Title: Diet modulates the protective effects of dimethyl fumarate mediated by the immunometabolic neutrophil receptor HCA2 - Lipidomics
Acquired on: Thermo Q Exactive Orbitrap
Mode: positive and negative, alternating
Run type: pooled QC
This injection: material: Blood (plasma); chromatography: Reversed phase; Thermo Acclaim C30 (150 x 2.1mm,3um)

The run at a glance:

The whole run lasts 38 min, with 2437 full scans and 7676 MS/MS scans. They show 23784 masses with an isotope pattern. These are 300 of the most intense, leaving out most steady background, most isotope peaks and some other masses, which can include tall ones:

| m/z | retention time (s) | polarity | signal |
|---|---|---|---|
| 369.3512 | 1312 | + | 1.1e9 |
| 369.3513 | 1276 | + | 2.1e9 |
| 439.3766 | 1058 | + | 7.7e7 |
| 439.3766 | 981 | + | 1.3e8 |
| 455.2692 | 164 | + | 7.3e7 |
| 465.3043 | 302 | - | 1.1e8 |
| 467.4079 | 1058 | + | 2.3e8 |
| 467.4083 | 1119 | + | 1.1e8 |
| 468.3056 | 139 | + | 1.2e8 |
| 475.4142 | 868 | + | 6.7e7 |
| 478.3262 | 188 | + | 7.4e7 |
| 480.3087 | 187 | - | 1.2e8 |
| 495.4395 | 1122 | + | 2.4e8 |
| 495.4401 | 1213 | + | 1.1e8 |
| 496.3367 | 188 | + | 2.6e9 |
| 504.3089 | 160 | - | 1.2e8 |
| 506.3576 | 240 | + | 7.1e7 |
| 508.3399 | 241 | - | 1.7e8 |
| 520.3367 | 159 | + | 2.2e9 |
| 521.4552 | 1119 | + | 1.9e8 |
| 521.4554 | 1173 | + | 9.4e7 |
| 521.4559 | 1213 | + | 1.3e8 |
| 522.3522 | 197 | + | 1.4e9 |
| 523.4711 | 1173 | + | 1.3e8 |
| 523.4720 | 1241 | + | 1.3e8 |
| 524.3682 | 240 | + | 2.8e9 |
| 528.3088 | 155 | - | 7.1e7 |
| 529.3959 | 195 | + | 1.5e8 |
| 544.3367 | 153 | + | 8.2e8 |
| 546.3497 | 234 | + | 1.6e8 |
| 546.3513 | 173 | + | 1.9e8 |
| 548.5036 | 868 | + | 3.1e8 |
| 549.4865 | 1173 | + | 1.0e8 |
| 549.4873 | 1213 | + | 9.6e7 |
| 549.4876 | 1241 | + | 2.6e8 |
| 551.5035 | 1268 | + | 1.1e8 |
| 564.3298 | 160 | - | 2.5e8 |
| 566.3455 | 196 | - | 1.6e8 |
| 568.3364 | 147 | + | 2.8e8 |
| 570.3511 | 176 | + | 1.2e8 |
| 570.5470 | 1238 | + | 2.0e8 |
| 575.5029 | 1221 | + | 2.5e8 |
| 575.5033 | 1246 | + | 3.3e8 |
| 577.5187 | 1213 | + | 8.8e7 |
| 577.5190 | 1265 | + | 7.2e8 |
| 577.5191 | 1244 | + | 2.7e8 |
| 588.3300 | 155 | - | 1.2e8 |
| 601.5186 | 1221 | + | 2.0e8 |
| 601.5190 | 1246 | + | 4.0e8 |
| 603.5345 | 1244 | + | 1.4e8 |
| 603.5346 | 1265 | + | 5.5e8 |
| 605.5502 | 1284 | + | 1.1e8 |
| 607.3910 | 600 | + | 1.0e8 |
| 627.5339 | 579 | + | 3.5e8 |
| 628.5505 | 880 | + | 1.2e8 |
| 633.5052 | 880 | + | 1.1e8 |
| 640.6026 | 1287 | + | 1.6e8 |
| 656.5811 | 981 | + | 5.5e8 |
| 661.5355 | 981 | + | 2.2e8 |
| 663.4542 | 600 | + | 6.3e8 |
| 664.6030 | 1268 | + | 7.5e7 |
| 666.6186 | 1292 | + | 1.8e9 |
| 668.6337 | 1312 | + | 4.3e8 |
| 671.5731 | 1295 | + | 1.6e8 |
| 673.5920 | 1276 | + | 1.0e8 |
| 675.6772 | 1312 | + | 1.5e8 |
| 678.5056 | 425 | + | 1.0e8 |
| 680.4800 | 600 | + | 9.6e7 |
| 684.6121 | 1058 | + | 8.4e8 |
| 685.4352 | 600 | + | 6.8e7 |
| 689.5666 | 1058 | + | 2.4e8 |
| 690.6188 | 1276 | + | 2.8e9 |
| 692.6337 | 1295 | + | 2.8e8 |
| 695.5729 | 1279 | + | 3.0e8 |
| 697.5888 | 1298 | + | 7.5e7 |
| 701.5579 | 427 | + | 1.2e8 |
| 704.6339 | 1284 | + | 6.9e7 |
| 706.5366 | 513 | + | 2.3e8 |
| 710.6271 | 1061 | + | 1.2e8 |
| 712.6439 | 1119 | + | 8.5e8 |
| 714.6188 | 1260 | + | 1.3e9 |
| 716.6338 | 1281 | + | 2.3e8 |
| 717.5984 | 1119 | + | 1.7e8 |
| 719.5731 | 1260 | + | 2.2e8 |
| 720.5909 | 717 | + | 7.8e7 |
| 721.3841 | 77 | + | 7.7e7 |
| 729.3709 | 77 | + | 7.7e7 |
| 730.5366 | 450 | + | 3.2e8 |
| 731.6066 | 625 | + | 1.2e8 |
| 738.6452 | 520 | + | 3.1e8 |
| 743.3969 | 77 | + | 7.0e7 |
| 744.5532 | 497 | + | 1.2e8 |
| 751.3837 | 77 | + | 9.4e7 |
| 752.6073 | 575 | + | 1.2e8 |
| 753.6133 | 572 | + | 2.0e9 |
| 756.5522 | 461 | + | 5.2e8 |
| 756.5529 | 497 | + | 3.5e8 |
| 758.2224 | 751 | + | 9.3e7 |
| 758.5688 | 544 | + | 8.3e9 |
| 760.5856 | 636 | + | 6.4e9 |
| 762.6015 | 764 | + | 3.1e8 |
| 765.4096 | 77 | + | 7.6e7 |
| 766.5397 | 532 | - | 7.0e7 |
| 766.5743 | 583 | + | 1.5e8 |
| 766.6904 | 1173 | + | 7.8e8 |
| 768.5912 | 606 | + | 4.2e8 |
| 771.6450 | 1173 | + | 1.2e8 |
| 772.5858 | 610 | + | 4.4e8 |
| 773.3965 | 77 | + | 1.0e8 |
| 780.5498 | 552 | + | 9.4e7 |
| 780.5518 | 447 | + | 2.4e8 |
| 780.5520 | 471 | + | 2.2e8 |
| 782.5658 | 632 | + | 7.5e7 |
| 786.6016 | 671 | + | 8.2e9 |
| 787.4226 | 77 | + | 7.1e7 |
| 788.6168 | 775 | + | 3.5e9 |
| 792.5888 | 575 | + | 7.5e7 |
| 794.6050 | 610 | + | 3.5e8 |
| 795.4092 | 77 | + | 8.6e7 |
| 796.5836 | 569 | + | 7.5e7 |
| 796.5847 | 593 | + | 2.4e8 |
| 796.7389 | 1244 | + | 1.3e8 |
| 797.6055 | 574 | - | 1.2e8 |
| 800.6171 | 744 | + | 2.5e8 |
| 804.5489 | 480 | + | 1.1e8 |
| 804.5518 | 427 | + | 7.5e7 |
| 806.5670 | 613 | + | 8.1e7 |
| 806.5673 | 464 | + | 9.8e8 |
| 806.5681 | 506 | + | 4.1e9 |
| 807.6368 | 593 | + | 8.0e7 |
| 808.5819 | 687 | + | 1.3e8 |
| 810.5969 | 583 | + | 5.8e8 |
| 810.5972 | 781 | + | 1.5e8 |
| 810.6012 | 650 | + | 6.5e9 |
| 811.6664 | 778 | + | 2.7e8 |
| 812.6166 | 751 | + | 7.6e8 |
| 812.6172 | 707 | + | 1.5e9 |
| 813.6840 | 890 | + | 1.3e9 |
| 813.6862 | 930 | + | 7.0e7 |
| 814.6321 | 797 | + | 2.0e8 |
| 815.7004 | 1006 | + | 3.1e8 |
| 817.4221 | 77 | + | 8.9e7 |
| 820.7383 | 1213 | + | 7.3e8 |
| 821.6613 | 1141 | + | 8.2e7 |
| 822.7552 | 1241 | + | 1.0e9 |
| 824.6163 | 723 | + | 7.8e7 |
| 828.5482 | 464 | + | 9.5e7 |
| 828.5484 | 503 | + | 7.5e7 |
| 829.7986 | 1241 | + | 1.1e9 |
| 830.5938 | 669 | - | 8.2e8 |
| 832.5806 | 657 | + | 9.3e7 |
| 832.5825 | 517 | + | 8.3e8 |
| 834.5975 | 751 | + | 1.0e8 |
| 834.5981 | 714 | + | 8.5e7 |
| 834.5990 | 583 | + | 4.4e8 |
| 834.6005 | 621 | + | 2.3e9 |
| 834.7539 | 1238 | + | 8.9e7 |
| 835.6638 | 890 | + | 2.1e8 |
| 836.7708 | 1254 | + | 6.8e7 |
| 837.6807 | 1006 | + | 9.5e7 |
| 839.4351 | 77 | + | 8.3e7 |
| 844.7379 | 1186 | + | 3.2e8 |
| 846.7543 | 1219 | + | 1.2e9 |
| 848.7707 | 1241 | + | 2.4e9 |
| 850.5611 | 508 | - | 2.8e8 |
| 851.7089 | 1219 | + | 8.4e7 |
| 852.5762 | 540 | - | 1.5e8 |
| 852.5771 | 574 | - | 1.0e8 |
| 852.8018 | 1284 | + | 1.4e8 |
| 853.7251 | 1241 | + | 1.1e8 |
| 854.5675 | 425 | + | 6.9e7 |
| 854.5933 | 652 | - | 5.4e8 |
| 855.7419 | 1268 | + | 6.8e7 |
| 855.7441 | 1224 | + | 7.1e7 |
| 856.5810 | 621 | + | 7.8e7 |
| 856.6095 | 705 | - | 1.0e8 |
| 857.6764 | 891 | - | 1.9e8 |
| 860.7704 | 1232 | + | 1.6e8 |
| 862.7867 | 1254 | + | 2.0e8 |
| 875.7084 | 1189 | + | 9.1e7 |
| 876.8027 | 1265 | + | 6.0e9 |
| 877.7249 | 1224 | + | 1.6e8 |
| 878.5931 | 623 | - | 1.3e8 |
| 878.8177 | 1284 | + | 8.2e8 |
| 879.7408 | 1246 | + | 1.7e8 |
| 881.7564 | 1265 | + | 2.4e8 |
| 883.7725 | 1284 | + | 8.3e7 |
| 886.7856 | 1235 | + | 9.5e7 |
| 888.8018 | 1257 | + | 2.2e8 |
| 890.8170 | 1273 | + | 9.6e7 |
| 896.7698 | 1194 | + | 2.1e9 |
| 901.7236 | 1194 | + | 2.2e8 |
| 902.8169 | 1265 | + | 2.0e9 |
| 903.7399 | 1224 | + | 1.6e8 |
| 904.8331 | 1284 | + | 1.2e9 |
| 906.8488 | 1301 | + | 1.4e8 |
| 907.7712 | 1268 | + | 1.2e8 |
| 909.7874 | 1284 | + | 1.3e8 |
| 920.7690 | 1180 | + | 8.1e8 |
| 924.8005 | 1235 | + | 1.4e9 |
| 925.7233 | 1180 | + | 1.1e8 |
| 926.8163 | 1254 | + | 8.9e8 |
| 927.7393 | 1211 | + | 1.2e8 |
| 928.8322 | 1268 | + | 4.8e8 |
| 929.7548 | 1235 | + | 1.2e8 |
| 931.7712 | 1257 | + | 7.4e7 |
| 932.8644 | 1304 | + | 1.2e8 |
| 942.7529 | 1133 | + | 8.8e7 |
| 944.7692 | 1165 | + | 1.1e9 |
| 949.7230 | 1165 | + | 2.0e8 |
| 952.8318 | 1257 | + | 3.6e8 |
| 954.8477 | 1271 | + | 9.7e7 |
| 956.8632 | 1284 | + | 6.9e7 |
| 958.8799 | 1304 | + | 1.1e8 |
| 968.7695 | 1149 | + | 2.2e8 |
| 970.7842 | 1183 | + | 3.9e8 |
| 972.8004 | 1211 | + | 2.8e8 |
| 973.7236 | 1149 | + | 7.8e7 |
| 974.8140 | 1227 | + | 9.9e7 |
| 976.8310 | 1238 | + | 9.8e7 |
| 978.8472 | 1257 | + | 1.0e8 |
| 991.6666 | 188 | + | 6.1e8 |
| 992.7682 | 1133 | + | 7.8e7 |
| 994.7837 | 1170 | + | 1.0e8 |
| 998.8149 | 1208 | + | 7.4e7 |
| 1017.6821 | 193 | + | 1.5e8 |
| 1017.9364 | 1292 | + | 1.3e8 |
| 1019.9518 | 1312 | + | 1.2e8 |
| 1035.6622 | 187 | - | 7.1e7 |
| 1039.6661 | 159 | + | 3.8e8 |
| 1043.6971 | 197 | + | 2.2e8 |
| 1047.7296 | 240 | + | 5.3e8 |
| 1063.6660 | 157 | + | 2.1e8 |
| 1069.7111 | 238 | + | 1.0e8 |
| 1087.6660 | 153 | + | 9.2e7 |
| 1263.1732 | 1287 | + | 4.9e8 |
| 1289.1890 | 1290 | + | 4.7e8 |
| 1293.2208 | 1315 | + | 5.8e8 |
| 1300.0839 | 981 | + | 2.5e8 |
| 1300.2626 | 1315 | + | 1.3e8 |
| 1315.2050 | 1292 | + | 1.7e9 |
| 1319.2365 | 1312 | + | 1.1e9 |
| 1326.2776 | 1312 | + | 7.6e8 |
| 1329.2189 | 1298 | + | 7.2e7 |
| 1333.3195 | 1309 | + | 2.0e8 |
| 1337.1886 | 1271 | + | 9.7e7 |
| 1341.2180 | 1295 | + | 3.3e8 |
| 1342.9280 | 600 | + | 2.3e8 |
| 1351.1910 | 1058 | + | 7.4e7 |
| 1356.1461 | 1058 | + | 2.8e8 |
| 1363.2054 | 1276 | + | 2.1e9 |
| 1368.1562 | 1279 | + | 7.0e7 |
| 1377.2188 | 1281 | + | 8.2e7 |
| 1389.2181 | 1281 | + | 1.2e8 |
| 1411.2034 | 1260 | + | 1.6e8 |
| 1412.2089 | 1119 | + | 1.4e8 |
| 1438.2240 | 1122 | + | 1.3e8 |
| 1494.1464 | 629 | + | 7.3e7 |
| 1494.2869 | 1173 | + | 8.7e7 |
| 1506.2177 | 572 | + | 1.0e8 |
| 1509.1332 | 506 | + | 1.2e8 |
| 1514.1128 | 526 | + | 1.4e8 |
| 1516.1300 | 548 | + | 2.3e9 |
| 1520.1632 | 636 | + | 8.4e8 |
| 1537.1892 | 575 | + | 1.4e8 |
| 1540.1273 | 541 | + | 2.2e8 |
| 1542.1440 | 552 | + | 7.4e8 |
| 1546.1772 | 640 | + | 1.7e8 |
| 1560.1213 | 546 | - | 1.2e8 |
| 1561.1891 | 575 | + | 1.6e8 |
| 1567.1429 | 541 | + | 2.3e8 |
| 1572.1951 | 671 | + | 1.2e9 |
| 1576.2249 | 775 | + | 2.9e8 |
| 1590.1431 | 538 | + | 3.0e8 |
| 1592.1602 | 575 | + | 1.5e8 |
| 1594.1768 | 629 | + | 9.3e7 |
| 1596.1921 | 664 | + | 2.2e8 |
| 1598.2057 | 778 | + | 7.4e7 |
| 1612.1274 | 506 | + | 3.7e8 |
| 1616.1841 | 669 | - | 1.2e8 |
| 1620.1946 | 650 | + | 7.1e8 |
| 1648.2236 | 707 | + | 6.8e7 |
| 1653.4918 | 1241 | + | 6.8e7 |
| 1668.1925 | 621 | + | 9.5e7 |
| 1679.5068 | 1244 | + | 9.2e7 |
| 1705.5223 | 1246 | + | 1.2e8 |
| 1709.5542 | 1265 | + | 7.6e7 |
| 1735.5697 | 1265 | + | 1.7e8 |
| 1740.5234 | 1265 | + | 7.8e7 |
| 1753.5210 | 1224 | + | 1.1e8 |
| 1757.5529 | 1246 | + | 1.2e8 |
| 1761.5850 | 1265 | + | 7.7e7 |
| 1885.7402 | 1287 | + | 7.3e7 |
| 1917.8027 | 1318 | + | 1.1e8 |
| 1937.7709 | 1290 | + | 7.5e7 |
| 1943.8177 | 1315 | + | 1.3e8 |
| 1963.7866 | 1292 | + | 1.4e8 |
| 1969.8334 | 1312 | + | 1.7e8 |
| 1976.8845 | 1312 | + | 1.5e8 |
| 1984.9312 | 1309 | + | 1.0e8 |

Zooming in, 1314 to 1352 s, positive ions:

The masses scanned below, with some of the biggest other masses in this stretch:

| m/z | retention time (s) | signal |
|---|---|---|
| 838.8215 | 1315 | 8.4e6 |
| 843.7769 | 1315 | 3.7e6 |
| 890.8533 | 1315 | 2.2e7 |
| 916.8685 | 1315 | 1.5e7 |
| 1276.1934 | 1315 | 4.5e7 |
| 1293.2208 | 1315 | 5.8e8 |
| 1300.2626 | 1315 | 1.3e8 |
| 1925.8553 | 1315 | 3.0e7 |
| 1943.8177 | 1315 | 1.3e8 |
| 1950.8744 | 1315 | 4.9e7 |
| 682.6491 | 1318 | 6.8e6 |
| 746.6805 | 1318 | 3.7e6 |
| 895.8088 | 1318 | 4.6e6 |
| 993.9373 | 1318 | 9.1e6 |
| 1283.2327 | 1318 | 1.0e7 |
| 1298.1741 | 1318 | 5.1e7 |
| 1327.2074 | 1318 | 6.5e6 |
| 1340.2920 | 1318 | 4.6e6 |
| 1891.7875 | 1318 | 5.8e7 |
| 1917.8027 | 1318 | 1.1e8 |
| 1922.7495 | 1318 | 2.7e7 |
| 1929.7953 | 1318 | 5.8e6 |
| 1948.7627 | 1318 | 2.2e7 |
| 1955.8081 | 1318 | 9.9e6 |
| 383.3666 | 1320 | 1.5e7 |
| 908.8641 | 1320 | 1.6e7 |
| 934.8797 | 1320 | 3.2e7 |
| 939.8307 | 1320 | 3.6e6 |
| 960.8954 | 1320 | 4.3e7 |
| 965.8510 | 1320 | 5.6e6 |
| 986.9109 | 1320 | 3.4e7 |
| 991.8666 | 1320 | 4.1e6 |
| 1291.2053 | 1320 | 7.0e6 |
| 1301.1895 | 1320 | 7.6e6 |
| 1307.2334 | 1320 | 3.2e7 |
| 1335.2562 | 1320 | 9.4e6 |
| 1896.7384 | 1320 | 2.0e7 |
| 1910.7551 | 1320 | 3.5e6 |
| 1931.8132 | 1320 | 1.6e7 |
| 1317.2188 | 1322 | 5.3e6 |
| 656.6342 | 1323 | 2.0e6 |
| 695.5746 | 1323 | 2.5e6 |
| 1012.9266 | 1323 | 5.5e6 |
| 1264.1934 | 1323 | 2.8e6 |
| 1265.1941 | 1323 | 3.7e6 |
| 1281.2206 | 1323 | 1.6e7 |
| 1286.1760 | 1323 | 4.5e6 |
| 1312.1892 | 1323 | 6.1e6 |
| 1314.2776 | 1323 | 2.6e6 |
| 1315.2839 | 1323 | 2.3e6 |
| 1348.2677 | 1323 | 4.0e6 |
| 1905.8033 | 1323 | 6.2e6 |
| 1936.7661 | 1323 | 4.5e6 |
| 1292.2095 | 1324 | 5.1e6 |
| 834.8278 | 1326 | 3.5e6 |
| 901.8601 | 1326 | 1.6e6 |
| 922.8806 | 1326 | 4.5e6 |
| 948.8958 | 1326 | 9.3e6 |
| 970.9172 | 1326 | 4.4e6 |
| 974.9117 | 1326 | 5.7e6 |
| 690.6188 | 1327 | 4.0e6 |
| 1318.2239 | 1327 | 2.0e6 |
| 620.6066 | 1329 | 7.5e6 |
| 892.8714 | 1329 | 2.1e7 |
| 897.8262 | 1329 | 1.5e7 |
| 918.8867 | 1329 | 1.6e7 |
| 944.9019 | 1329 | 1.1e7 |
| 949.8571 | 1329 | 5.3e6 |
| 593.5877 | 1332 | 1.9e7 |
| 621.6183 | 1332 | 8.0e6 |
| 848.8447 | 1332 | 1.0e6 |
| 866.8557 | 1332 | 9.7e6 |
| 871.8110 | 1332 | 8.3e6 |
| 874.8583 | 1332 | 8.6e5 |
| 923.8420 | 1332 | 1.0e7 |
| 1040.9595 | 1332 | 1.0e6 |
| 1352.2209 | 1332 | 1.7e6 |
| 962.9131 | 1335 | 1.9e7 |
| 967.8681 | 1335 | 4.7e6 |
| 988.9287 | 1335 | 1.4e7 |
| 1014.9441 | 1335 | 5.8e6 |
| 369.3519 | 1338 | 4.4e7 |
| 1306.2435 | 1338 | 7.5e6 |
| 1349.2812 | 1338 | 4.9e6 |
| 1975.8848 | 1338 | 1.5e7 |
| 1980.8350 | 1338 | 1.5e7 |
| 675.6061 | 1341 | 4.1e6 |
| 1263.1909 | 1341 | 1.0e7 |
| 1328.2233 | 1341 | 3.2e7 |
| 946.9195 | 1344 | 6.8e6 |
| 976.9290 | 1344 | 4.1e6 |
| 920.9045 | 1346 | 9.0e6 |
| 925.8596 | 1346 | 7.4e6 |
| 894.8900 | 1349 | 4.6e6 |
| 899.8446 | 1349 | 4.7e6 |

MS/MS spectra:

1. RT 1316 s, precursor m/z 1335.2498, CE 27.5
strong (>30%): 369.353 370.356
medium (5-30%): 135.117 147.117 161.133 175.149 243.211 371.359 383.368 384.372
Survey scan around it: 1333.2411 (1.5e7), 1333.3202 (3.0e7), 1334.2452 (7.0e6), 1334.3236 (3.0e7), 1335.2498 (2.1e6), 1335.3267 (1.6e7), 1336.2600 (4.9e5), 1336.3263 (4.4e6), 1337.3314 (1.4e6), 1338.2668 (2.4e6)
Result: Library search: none. No formula scored well. Fragments with one fitting formula: 161.133 C12H17+, 147.117 C11H15+, 135.117 C10H15+. The spectrum may be mixed.

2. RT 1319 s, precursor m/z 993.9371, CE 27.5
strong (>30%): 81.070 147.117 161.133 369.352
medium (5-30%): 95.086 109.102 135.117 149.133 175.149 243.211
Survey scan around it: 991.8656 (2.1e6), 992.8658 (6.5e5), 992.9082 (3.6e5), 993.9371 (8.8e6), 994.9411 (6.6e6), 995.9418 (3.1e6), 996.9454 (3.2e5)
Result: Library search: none. No formula scored well. Fragments with one fitting formula: 161.133 C12H17+, 149.133 C11H17+, 147.117 C11H15+, 135.117 C10H15+, 109.102 C8H13+, 95.086 C7H11+, 81.070 C6H9+.

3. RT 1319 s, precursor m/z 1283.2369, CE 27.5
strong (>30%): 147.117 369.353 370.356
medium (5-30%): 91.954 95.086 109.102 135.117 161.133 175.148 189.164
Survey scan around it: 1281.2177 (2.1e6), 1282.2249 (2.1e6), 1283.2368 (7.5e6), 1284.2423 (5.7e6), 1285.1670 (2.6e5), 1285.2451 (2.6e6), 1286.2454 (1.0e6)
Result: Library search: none. No formula scored well. Fragments with one fitting formula: 161.133 C12H17+, 147.117 C11H15+, 135.117 C10H15+, 109.102 C8H13+, 95.086 C7H11+.

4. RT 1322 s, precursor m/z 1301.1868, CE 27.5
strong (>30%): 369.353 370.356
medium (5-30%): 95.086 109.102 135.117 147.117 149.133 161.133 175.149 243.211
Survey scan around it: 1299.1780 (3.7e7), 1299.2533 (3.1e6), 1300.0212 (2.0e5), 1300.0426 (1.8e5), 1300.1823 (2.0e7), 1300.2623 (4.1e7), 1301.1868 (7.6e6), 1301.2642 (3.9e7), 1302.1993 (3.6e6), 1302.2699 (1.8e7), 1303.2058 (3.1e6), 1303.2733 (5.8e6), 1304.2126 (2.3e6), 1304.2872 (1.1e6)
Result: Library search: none. No formula scored well. Fragments with one fitting formula: 161.133 C12H17+, 149.133 C11H17+, 147.117 C11H15+, 135.117 C10H15+, 109.102 C8H13+, 95.086 C7H11+. The spectrum may be mixed.

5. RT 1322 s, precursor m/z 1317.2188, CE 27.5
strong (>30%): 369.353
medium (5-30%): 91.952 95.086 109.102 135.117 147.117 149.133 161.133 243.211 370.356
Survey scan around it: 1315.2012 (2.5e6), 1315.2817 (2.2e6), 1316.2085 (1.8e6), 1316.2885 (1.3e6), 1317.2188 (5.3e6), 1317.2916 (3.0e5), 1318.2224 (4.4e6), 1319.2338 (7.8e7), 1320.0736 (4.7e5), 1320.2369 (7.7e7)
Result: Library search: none. No formula scored well. Fragments with one fitting formula: 161.133 C12H17+, 149.133 C11H17+, 147.117 C11H15+, 135.117 C10H15+, 109.102 C8H13+, 95.086 C7H11+.

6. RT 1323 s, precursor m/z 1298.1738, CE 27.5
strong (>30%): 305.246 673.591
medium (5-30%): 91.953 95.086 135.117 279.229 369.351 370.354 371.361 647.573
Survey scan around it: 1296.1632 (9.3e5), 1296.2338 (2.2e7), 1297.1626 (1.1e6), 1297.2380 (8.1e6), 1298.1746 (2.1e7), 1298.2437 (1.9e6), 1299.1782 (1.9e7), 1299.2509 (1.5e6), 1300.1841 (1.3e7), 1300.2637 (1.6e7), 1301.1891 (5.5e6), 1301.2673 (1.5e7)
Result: Ion formula C90H153O4+; adduct and structure open. This ion alone may not settle the call. Some main peaks are unassigned, so the spectrum may be mixed.

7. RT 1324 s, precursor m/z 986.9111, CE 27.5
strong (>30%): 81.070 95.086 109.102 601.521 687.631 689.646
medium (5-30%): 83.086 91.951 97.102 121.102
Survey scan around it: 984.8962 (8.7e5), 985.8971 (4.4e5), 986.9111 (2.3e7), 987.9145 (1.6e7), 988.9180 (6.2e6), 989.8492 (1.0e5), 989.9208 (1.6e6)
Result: Level 3: TG 60:3 | C63H116O6 | [M+NH4]+.
Peak assignments:
81.070 C6H9+
83.086 C6H11+
95.086 C7H11+
97.102 C7H13+
109.102 C8H13+
121.102 C9H13+
601.521 C39H69O4+
687.631 C45H83O4+
689.646 C45H85O4+

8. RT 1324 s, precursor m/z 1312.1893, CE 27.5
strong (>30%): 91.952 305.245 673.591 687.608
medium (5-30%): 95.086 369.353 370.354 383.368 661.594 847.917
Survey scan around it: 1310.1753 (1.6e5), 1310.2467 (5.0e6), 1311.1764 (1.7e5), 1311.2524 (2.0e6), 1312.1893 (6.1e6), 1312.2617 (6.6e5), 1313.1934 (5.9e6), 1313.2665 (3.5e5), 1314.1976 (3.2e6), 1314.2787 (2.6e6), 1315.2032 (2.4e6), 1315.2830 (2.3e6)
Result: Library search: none. No formula scored well. Fragments with one fitting formula: 95.086 C7H11+.

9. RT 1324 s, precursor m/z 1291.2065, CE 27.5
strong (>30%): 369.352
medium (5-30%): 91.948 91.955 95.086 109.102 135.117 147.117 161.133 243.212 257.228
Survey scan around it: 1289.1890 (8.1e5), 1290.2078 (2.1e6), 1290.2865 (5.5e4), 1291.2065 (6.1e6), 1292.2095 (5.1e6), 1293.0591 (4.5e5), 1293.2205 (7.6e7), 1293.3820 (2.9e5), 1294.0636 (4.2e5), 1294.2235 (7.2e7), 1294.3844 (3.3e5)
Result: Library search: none. No formula scored well. Fragments with one fitting formula: 161.133 C12H17+, 147.117 C11H15+, 135.117 C10H15+, 109.102 C8H13+, 95.086 C7H11+.

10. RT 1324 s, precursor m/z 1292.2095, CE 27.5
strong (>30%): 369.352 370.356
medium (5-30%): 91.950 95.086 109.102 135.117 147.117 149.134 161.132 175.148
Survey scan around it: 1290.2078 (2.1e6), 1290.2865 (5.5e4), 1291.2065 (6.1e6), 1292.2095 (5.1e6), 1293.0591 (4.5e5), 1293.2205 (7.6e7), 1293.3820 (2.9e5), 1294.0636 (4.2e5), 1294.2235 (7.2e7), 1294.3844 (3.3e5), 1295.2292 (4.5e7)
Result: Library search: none. No formula scored well. Fragments with one fitting formula: 149.134 C11H17+, 147.117 C11H15+, 135.117 C10H15+, 109.102 C8H13+, 95.086 C7H11+.

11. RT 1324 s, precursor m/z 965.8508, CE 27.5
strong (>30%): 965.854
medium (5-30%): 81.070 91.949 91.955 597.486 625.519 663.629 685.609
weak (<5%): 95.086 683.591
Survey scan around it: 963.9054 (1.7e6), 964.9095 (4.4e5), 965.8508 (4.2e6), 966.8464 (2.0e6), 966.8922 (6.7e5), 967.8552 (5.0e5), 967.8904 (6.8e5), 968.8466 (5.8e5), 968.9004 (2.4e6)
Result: Ion formula C61H114NaO6+; adduct and structure open. (p = 0.98). Likely class: Glycerolipids. This ion alone may not settle the call.
Peak assignments:
81.070 C6H9+
95.086 C7H11+
597.486 C37H66NaO4+
625.519 C39H70NaO4+
685.609 C43H82NaO4+
965.854 C61H114NaO6+ precursor

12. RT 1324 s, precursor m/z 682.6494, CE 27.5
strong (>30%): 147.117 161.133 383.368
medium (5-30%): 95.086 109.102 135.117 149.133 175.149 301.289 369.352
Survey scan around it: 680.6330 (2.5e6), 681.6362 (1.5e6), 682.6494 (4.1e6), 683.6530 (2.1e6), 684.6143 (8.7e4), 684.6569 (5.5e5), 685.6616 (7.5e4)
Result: [M+NH4]+ of C46H80O2: SE 28:1/18:1, CCCCCCCCC=CCCCCCCCC(=O)OC1CCC2(C)C(=CCC3C2CCC2(C)C(C(C)CCC(C)C(C)C)CCC32)C1, or an isomer much like it. (p = 0.92). Likely class: Steroids and steroid derivatives.
Ranked candidates for C46H80O2 [M+NH4]+:
SE 28:1/18:1, CCCCCCCCC=CCCCCCCCC(=O)OC1CCC2(C)C(=CCC3C2CCC2(C)C(C(C)CCC(C)C(C)C)CCC32)C1 0.12
CCCCCCCCCC=CCCCCCC(=O)OC1CCC2(C)C(=CCC3C2CCC2(C)C(C(C)CCC(CC)C(C)C)CCC32)C1 0.04
not listed 0.84
Peak assignments:
95.086 C7H11+
109.102 C8H13+
135.117 C10H15+
147.117 C11H15+
149.133 C11H17+
161.133 C12H17+
175.149 C13H19+
301.289 C22H37+
369.352 C27H45+
383.368 C28H47+

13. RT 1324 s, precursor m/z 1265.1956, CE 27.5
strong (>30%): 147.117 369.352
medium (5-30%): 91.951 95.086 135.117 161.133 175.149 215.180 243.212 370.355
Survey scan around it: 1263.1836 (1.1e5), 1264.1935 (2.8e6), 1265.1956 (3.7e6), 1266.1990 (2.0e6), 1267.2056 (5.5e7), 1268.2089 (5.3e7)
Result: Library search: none. No formula scored well. Fragments with one fitting formula: 161.133 C12H17+, 147.117 C11H15+, 135.117 C10H15+, 95.086 C7H11+.

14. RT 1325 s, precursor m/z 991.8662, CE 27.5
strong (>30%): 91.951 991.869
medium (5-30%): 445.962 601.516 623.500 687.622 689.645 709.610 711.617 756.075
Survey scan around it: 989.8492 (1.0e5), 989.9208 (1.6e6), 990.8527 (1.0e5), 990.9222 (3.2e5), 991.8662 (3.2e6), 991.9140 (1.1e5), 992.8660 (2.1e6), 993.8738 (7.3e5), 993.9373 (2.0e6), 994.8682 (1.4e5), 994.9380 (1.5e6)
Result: Appears at about the same time as scan 7, and the two masses fit one molecule, C63H116O6, as [M+NH4]+ there and [M+Na]+ here. The ion is then C63H116NaO6+.

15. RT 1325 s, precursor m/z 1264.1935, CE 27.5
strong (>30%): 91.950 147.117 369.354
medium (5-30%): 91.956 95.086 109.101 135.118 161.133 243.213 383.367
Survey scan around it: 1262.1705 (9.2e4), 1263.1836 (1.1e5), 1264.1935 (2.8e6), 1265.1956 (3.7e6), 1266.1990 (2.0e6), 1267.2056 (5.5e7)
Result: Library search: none. No formula scored well. Fragments with one fitting formula: 161.133 C12H17+, 147.117 C11H15+, 135.118 C10H15+, 109.101 C8H13+, 95.086 C7H11+.

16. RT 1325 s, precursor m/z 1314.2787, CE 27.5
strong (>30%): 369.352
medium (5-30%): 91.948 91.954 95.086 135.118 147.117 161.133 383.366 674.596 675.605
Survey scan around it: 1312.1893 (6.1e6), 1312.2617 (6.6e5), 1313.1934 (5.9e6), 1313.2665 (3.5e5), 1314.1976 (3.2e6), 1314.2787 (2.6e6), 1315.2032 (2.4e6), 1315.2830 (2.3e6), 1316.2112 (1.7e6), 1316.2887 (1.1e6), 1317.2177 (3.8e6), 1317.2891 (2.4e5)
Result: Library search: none. No formula scored well. Fragments with one fitting formula: 161.133 C12H17+, 147.117 C11H15+, 135.118 C10H15+, 95.086 C7H11+. The spectrum may be mixed.

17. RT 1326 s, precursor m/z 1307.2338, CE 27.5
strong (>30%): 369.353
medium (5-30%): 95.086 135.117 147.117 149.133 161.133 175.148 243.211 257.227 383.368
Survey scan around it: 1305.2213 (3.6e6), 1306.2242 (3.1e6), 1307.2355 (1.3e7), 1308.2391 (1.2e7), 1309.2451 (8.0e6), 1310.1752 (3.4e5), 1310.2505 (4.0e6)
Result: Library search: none. No formula scored well. Fragments with one fitting formula: 161.133 C12H17+, 149.133 C11H17+, 147.117 C11H15+, 135.117 C10H15+, 95.086 C7H11+.

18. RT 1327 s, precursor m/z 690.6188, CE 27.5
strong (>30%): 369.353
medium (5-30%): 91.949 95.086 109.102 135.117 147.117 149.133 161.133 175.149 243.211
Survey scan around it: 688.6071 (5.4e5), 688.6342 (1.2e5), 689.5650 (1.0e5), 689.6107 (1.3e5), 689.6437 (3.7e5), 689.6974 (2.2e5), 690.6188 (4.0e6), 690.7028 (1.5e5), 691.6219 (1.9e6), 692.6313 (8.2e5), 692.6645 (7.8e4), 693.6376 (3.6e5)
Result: Likely the lipid CE 20:4 (C47H76O2, [M+NH4]+). (p = 0.90).
Peak assignments:
95.086 C7H11+
109.102 C8H13+
135.117 C10H15+
147.117 C11H15+
149.133 C11H17+
161.133 C12H17+
175.149 C13H19+
243.211 C18H27+
369.353 C27H45+

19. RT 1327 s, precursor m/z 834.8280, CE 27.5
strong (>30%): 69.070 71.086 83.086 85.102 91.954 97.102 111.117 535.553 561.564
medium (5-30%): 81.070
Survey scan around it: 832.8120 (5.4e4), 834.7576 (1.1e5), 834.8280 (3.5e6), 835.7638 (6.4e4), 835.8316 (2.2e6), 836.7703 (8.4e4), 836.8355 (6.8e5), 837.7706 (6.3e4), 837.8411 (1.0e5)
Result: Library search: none. No formula scored well. Fragments with one fitting formula: 111.117 C8H15+, 97.102 C7H13+, 85.102 C6H13+, 83.086 C6H11+, 81.070 C6H9+, 71.086 C5H11+, 69.070 C5H9+.

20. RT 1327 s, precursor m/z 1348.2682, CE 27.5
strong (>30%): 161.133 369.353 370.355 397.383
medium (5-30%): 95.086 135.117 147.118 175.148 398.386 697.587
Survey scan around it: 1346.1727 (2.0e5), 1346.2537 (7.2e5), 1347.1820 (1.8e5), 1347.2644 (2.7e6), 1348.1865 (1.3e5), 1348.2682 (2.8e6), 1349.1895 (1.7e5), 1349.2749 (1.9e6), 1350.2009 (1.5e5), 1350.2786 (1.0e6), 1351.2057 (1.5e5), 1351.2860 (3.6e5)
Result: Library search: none. No formula scored well. Fragments with one fitting formula: 161.133 C12H17+, 147.118 C11H15+, 135.117 C10H15+, 95.086 C7H11+.

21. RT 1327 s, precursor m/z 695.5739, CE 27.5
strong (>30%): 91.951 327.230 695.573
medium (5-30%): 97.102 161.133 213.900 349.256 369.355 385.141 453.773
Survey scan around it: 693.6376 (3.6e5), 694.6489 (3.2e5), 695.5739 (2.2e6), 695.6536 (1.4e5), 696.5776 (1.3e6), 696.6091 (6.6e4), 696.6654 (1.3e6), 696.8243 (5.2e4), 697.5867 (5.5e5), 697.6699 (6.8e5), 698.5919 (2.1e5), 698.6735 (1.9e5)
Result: Likely the lipid CE 20:4 (C47H76O2, [M+Na]+). This scan alone may not settle the call. (p = 0.75).
Peak assignments:
97.102 C7H13+
161.133 C12H17+
349.256 C25H33O+
369.355 C27H45+
695.573 C47H76NaO2+ precursor

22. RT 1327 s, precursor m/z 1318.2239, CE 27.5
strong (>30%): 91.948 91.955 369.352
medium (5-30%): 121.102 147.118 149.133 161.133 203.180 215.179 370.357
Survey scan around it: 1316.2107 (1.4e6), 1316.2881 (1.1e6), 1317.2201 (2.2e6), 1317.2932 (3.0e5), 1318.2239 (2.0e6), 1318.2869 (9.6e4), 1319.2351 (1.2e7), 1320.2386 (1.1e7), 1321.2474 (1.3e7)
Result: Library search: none. No formula scored well. Fragments with one fitting formula: 161.133 C12H17+, 149.133 C11H17+, 147.118 C11H15+, 121.102 C9H13+.

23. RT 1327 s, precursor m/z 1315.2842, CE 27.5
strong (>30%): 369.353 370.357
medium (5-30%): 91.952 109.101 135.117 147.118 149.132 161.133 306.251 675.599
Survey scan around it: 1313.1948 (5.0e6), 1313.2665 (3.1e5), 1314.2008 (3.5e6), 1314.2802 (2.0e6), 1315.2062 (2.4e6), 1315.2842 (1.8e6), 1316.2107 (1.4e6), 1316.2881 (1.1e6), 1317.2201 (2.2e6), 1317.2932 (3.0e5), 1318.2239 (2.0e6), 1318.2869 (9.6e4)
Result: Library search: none. No formula scored well. Fragments with one fitting formula: 161.133 C12H17+, 147.118 C11H15+, 135.117 C10H15+, 109.101 C8H13+. The spectrum may be mixed.

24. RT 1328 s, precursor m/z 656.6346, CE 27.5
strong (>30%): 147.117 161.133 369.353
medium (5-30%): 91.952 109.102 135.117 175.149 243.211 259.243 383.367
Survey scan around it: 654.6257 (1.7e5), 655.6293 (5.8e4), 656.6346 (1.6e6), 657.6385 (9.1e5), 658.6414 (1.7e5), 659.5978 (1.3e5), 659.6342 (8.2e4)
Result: Lipid: CE 17:0 (C44H78O2, [M+NH4]+). The spectrum gives chain length, not branching or attachment site.
Peak assignments:
109.102 C8H13+
135.117 C10H15+
147.117 C11H15+
161.133 C12H17+
175.149 C13H19+
243.211 C18H27+
259.243 C19H31+
369.353 C27H45+
383.367 C28H47+

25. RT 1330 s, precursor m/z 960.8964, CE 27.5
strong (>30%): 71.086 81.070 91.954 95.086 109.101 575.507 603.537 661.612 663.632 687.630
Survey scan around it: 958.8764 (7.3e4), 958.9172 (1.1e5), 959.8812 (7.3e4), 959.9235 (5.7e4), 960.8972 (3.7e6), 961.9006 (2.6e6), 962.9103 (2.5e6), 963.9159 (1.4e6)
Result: [M+NH4]+ of TG 58:2, C61H114O6 (rule-based lipid annotation). Sum composition; the individual chains are not resolved.
Peak assignments:
71.086 C5H11+
81.070 C6H9+
95.086 C7H11+
109.101 C8H13+
575.507 C37H67O4+
603.537 C39H71O4+
661.612 C43H81O4+
663.632 C43H83O4+
687.630 C45H83O4+

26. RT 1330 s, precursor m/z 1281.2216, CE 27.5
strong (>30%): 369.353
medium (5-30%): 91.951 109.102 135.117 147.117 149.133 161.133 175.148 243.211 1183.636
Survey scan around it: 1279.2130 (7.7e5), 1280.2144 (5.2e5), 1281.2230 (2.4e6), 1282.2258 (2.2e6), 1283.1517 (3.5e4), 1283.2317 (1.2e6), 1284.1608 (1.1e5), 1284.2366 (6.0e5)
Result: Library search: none. No formula scored well. Fragments with one fitting formula: 161.133 C12H17+, 149.133 C11H17+, 147.117 C11H15+, 135.117 C10H15+, 109.102 C8H13+.

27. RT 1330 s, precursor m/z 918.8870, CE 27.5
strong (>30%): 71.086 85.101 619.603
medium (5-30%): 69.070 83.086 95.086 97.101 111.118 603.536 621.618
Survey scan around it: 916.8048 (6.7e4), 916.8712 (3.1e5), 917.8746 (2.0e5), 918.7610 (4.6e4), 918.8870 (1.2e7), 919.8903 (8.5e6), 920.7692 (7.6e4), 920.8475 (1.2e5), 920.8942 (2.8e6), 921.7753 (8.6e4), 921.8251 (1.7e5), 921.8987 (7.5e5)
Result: Best ion formula, uncertain: C59H116NO5+.
Peak assignments:
69.070 C5H9+
71.086 C5H11+
83.086 C6H11+
85.101 C6H13+
95.086 C7H11+
97.101 C7H13+
111.118 C8H15+
619.603 C41H79O3+
621.618 C41H81O3+

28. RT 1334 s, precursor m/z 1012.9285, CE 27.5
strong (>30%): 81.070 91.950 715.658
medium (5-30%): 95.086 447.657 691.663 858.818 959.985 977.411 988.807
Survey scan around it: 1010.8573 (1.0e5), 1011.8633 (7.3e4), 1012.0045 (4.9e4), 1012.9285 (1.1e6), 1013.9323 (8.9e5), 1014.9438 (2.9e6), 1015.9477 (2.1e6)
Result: Best ion formula, uncertain: C65H122NO6+. Some main peaks are unassigned, so the spectrum may be mixed.

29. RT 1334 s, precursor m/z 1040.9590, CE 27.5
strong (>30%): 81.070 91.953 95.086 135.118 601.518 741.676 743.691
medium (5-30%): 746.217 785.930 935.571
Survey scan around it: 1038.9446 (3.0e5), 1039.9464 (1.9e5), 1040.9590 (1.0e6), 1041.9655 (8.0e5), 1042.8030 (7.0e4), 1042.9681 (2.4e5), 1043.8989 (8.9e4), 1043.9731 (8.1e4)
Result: Best ion formula, uncertain: C67H126NO6+. (p = 0.83). Likely class: Glycerolipids.
Peak assignments:
81.070 C6H9+
95.086 C7H11+
135.118 C10H15+
601.518 C39H69O4+
741.676 C49H89O4+
743.691 C49H91O4+

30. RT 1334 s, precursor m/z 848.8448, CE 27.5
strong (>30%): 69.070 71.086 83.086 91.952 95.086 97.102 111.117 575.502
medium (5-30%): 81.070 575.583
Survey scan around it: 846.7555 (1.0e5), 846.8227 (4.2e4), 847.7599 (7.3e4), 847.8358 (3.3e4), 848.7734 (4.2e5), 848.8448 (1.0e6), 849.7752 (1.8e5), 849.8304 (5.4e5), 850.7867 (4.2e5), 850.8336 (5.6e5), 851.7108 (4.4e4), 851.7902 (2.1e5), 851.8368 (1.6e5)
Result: Best ion formula, uncertain: C55H110NO4+. This ion alone may not settle the call. (p = 0.67).
Peak assignments:
69.070 C5H9+
71.086 C5H11+
81.070 C6H9+
83.086 C6H11+
95.086 C7H11+
97.102 C7H13+
111.117 C8H15+
575.583 C39H75O2+

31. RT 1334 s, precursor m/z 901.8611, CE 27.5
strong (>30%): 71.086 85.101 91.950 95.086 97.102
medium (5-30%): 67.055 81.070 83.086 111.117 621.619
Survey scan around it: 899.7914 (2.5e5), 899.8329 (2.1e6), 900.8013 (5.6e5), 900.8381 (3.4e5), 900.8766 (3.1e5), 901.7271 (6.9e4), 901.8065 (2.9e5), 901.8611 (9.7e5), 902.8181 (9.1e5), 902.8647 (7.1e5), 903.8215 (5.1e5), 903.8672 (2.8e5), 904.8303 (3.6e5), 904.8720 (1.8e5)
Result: Appears at about the same time as scan 27, and the two masses fit one molecule, C59H112O5, as [M+NH4]+ there and [M+H]+ here. From this scan alone: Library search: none. No formula scored well. Fragments with one fitting formula: 111.117 C8H15+, 97.102 C7H13+, 95.086 C7H11+, 85.101 C6H13+, 83.086 C6H11+, 81.070 C6H9+, 71.086 C5H11+, 67.055 C5H7+.

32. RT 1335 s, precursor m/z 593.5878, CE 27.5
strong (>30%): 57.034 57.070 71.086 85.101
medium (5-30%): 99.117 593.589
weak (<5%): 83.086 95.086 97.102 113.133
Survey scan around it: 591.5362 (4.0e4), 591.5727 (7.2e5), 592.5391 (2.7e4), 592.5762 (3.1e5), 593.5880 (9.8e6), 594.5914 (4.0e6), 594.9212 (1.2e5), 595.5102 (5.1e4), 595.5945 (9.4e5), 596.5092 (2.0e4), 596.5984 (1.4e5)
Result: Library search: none. Candidate ion formulas, none certain: C39H77O3+ 0.83. The first would be C39H76O3 as [M+H]+. If C39H77O3+: assigned ions: 99.117 C7H15+, 85.101 C6H13+, 83.086 C6H11+, 71.086 C5H11+, 57.070 C4H9+, 57.034 C3H5O+.

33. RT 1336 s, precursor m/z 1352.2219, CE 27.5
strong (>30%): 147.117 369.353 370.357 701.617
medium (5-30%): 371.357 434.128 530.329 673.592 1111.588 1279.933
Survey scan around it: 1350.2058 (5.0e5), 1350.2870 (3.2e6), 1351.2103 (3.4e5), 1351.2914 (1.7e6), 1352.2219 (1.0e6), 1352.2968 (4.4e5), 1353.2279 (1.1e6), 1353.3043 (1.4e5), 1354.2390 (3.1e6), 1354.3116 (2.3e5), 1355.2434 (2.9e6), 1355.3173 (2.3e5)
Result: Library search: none. No formula scored well. Fragments with one fitting formula: 147.117 C11H15+.

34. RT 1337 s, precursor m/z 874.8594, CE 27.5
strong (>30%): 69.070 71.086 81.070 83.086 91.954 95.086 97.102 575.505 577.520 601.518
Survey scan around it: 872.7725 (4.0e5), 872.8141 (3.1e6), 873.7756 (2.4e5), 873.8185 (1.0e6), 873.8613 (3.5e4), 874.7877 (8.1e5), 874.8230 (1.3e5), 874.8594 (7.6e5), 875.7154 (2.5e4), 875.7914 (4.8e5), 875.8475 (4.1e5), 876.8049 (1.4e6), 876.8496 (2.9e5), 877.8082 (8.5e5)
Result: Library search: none. No formula scored well. Fragments with one fitting formula: 97.102 C7H13+, 95.086 C7H11+, 83.086 C6H11+, 81.070 C6H9+, 71.086 C5H11+, 69.070 C5H9+. The spectrum may be mixed.

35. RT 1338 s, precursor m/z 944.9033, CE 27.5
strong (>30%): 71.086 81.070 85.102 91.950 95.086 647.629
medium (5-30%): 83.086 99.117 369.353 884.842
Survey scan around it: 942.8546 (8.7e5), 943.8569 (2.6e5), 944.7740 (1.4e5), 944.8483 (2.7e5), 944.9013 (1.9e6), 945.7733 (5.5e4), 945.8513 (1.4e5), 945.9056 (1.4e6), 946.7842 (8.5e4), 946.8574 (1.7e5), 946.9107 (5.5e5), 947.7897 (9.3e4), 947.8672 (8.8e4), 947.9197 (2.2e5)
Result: Best ion formula, uncertain: C61H118NO5+. This scan alone may not settle the call. (p = 0.75).
Peak assignments:
71.086 C5H11+
81.070 C6H9+
83.086 C6H11+
85.102 C6H13+
95.086 C7H11+
99.117 C7H15+
369.353 C27H45+
884.842 C58H110NO4+ (loss of C3H8O)

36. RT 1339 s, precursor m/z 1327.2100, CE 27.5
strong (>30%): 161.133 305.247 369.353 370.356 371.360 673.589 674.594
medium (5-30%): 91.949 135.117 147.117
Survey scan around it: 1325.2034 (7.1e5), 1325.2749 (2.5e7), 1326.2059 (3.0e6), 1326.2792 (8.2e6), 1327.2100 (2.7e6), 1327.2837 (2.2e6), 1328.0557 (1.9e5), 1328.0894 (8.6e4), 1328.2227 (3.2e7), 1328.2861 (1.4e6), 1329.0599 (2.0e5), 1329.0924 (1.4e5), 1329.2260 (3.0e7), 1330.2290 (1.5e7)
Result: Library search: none. No formula scored well. Fragments with one fitting formula: 161.133 C12H17+, 147.117 C11H15+, 135.117 C10H15+.

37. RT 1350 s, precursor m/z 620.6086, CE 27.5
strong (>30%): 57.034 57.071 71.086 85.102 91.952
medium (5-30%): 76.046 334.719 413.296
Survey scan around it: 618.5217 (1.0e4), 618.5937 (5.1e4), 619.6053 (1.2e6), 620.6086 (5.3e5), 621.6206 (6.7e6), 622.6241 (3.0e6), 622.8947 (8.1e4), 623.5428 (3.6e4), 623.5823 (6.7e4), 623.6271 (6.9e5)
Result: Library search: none. Candidate ion formulas, none certain: C44H78N+ 0.12. Fragments with one fitting formula: 85.102 C6H13+, 71.086 C5H11+, 57.071 C4H9+, 57.034 C3H5O+.

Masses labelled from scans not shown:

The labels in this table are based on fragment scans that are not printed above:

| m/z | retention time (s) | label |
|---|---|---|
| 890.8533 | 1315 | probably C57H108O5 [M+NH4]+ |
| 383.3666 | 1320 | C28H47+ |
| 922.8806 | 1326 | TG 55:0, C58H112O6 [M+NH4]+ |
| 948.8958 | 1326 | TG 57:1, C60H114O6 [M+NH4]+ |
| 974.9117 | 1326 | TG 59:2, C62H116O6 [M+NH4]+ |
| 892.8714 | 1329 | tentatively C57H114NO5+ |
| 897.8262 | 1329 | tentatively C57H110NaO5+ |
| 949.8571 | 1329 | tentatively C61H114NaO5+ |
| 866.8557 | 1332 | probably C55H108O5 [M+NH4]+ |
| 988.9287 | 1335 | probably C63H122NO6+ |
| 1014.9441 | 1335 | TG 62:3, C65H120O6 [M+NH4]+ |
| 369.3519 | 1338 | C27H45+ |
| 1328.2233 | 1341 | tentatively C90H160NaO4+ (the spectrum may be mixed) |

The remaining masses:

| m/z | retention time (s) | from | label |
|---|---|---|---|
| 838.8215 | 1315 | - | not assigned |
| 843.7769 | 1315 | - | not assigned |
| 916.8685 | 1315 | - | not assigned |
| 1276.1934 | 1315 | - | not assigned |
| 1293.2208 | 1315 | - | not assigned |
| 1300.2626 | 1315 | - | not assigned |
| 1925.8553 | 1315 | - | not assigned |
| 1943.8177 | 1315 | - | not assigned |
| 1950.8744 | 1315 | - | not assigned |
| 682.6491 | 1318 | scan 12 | SE 28:1/18:1 or an isomer, C46H80O2 [M+NH4]+ |
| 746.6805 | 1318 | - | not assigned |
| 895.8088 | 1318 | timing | probably [M+Na]+ of the molecule that gives 890.8533 (C57H108O5) |
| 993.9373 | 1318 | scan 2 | not assigned |
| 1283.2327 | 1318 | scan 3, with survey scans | probably an isotope peak of 1281.2206 |
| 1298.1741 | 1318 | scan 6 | probably C90H153O4+ (the spectrum may be mixed) |
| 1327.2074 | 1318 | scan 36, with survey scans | probably an isotope peak of 1324.1882 |
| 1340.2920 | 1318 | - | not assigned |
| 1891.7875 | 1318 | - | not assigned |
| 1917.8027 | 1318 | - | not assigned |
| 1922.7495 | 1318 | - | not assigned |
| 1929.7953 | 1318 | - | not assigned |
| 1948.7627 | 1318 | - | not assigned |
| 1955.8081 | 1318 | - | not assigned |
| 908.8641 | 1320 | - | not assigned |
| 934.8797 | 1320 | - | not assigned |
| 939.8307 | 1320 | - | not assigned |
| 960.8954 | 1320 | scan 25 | TG 58:2, C61H114O6 [M+NH4]+ |
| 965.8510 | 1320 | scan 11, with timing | probably [M+Na]+ of the molecule that gives 960.8954 (TG 58:2) |
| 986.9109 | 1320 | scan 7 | TG 60:3, C63H116O6 [M+NH4]+ |
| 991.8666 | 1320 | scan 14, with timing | probably [M+Na]+ of the molecule that gives 986.9109 (TG 60:3) |
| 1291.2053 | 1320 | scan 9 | not assigned |
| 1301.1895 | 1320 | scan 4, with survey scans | probably an isotope peak of 1298.1741 |
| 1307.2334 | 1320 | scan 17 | not assigned |
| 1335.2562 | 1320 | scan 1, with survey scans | probably an isotope peak of 1334.2498 |
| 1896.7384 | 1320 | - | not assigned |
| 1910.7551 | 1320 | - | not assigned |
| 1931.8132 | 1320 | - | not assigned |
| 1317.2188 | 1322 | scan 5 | not assigned |
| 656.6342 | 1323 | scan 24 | CE 17:0, C44H78O2 [M+NH4]+ |
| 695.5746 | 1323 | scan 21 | likely CE 20:4, C47H76O2 [M+Na]+ |
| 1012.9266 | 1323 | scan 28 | tentatively C65H122NO6+ (the spectrum may be mixed) |
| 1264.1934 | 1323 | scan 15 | not assigned |
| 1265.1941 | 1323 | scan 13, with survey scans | probably an isotope peak of 1264.1934 |
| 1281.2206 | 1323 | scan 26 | not assigned |
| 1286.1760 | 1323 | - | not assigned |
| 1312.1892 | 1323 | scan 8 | not assigned |
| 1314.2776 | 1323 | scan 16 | not assigned |
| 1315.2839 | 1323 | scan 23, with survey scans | probably an isotope peak of 1314.2776 |
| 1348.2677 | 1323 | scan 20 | not assigned |
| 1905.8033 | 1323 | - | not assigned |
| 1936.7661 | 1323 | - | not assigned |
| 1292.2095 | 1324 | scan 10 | not assigned |
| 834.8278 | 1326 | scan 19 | not assigned |
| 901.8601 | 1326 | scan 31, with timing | probably [M+H]+ of the molecule that gives 918.8867 (tentatively C59H112O5) |
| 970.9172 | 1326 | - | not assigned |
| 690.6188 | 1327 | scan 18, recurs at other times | likely CE 20:4, C47H76O2 [M+NH4]+ (perhaps background, or a peak's tail) |
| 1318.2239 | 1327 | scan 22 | not assigned |
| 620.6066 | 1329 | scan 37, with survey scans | probably an isotope peak of 619.6032 |
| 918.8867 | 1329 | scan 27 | tentatively C59H116NO5+, which with 901.8601, 923.8420 and 621.6183 fits [M+NH4]+ of C59H112O5 |
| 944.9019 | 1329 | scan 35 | tentatively C61H118NO5+ |
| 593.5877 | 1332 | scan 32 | not assigned |
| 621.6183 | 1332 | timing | probably an in-source fragment of the molecule that gives 918.8867 (tentatively C59H112O5) |
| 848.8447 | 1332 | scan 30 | tentatively C55H110NO4+ |
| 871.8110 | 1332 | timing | probably [M+Na]+ of the molecule that gives 866.8557 (C55H108O5) |
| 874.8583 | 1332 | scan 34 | not assigned |
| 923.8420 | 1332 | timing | probably [M+Na]+ of the molecule that gives 918.8867 (tentatively C59H112O5) |
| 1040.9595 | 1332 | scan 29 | tentatively C67H126NO6+ |
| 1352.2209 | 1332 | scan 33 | not assigned |
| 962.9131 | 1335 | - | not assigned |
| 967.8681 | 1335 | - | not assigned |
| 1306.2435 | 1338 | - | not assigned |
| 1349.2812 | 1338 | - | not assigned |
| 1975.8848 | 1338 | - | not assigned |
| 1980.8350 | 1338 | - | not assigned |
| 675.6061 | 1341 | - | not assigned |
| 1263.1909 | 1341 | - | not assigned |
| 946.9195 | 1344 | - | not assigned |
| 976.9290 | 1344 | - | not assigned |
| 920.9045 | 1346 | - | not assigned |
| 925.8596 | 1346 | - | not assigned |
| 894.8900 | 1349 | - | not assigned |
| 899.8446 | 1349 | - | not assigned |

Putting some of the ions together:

- At 1315 s, 2 masses probably come from one molecule, C57H108O5: 890.8533 [M+NH4]+ and 895.8088 [M+Na]+.
- At 1320 s, 2 masses probably come from one molecule, TG 58:2 (C61H114O6): 960.8954 [M+NH4]+ and 965.8510 [M+Na]+.
- At 1320 s, 2 masses probably come from one molecule, TG 60:3 (C63H116O6): 986.9109 [M+NH4]+ and 991.8666 [M+Na]+.
- At 1329 s, 4 masses probably come from one molecule, C59H112O5: 918.8867 [M+NH4]+, 901.8601 [M+H]+, 923.8420 [M+Na]+ and 621.6183 fragment.
- At 1332 s, 2 masses probably come from one molecule, C55H108O5: 866.8557 [M+NH4]+ and 871.8110 [M+Na]+.